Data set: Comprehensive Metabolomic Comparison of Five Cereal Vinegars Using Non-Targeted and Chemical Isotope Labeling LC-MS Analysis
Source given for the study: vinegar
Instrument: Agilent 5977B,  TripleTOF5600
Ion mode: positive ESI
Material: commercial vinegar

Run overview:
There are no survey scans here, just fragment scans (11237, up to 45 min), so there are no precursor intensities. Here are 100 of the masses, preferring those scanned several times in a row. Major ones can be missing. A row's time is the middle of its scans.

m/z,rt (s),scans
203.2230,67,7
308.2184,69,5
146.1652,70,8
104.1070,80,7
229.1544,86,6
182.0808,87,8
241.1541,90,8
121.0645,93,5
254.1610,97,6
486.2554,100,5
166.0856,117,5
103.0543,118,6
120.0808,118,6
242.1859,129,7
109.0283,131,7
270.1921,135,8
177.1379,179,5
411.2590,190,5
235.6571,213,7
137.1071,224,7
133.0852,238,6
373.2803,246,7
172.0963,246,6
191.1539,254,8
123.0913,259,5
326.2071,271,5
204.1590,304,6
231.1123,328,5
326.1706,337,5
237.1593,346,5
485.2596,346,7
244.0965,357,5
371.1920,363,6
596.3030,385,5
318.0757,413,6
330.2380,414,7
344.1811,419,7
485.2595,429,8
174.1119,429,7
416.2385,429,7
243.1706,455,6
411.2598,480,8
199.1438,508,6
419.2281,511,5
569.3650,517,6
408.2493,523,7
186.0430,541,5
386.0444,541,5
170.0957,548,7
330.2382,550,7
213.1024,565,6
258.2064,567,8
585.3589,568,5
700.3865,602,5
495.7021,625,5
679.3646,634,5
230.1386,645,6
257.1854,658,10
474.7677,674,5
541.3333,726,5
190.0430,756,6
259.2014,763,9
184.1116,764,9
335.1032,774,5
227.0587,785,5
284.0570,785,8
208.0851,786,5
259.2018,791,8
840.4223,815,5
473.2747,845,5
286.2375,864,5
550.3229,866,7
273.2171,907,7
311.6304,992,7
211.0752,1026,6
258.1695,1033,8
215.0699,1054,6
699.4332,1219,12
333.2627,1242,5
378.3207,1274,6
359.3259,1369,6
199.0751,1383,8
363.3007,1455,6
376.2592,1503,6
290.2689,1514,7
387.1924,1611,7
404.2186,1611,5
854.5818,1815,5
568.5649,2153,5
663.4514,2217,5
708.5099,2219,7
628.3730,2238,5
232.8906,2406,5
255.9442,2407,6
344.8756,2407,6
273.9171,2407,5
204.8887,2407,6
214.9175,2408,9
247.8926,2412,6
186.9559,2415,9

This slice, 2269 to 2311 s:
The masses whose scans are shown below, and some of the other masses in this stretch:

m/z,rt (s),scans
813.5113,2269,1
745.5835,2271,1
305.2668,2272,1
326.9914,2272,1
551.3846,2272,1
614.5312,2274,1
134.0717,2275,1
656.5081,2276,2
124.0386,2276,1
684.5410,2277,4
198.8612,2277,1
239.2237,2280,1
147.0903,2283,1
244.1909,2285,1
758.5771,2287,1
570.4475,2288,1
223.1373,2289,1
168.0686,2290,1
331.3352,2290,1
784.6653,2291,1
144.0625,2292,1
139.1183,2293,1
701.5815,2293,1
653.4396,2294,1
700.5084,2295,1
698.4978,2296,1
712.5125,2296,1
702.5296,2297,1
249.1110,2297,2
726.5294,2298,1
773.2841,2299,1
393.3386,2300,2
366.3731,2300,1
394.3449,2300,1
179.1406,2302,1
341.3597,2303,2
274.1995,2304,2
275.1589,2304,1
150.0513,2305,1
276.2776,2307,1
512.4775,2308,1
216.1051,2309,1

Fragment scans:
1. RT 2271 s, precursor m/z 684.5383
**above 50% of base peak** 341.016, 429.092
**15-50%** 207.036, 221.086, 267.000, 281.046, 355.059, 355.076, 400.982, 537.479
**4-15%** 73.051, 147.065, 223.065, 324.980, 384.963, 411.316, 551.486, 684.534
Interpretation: Likely siloxane background ion.

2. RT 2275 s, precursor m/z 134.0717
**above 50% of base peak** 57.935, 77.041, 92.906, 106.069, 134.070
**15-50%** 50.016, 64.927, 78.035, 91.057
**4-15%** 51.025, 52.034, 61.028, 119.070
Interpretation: Fragments with one fitting formula: 78.035 C5H4N+.

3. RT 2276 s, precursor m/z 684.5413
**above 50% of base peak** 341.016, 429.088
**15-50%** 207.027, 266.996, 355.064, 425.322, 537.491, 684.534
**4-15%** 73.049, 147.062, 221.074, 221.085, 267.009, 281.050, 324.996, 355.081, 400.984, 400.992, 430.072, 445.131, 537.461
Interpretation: Likely siloxane background ion. This scan alone may not settle the call.

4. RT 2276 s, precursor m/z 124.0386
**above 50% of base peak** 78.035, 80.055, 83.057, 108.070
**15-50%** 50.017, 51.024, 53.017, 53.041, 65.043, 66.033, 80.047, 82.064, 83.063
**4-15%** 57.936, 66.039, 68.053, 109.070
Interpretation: C6H6NO2+; most likely C6H5NO2 as [M+H]+. No structure assigned.

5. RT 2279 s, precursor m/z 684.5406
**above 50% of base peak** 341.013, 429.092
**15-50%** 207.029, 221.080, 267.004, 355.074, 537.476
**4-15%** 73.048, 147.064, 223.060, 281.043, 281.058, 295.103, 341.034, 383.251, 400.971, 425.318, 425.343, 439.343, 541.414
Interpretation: Likely siloxane background ion.

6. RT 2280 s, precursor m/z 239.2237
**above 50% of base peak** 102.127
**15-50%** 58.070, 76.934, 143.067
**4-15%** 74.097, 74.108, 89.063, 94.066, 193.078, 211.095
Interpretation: Fragments with one fitting formula: 102.127 C6H16N+, 94.066 C6H8N+, 74.097 C4H12N+.

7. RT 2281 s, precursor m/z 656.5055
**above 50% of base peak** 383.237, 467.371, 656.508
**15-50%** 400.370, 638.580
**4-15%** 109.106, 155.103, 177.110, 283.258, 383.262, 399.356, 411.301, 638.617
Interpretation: Tentative composition C37H70NO8+.
Peaks: 656.508 precursor; 467.371 C28H51O5+ loss of C9H19NO3; 411.301 C23H41NO5+•; 400.370 C28H48O+•

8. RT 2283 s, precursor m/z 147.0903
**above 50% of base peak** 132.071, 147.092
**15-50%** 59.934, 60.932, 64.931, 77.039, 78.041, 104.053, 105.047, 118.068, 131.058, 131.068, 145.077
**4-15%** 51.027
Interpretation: Tentative composition C9H11N2+. The call may need more than this one scan. Some main peaks are unassigned, so the spectrum may be mixed.

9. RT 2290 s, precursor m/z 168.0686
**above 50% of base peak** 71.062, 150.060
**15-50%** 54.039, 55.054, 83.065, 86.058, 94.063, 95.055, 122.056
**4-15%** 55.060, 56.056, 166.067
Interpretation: Precursor loses H2O to 150.060.

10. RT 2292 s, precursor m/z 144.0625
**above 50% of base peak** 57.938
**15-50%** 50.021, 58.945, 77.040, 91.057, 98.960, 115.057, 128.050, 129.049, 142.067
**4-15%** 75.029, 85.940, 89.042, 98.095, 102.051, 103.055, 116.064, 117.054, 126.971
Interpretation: No confident match or formula.

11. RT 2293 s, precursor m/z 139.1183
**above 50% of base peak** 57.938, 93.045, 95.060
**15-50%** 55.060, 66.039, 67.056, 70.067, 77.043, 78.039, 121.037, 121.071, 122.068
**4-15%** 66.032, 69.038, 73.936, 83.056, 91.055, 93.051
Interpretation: Precursor loses C4H8 to 83.056.

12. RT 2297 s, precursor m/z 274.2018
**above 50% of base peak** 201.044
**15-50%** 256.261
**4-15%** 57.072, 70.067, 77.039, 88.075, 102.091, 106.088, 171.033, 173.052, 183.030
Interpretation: Fragments with one fitting formula: 88.075 C4H10NO+.

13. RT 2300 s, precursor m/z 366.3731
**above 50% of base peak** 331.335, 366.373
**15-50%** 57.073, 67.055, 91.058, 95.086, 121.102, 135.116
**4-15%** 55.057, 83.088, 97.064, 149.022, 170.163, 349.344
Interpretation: Tentative composition C24H48NO+.
Peaks: 366.373 precursor; 331.335 C24H43+ loss of H2O + NH3; 135.116 C10H15+; 121.102 C9H13+; 97.064 C6H9O+; 95.086 C7H11+; 67.055 C5H7+

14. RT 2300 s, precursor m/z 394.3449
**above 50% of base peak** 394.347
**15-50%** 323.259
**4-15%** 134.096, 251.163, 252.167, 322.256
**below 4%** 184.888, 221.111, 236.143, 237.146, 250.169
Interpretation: Tentative composition C28H44N+. The call may need more than this one scan.

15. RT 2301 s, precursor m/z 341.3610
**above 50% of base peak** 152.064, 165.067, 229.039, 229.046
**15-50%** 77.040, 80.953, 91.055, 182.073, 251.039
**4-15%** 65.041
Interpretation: Fragments with one fitting formula: 91.055 C7H7+, 77.040 C6H5+.

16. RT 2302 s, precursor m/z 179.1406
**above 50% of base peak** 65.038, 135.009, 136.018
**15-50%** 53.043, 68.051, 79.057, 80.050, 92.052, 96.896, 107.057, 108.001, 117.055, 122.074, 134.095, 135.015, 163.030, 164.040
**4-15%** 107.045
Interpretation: Unknown.

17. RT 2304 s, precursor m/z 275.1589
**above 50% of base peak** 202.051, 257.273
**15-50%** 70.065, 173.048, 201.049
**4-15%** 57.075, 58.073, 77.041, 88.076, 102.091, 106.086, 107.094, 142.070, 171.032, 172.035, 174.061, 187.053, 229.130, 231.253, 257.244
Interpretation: Fragments with one fitting formula: 106.086 C4H12NO2+, 88.076 C4H10NO+, 70.065 C4H8N+.

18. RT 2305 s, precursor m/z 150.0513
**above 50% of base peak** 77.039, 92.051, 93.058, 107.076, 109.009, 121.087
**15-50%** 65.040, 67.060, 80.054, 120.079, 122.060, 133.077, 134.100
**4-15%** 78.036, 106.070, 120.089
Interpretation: Fragments with one fitting formula: 77.039 C6H5+.

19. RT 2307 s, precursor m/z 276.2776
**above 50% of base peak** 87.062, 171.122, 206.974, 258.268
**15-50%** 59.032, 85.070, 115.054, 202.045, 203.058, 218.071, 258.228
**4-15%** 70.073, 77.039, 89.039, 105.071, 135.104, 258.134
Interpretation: Precursor loses H2O to 258.268.

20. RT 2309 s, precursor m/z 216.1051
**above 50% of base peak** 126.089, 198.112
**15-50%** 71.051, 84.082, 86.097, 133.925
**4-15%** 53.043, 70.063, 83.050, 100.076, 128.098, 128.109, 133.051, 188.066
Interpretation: Fragments with one fitting formula: 100.076 C5H10NO+, 86.097 C5H12N+, 84.082 C5H10N+, 83.050 C5H7O+.

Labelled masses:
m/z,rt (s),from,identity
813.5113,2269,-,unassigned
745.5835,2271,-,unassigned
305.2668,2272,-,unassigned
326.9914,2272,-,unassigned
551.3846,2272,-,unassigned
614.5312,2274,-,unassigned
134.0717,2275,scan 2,unassigned
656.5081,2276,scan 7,tentatively C37H70NO8+
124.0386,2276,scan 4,probably C6H5NO2 [M+H]+
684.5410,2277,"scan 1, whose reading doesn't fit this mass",unassigned
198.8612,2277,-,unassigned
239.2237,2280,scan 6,unassigned
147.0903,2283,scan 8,tentatively C9H11N2+ (the spectrum may be mixed)
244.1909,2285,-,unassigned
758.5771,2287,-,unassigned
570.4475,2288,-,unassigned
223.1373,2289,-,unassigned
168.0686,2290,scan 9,unassigned
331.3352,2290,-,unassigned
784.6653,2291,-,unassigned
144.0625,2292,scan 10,unassigned
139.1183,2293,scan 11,unassigned
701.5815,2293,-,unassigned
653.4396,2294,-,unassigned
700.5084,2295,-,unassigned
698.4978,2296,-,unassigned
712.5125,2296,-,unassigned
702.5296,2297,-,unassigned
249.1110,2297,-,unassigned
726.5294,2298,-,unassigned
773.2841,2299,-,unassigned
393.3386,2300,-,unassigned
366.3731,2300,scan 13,tentatively C24H48NO+
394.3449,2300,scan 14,tentatively C28H44N+
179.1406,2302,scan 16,unassigned
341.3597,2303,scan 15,unassigned
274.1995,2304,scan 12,unassigned
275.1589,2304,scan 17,unassigned
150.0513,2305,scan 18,unassigned
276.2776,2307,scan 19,unassigned
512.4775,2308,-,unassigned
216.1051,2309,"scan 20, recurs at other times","unassigned (perhaps background, or a peak's tail)"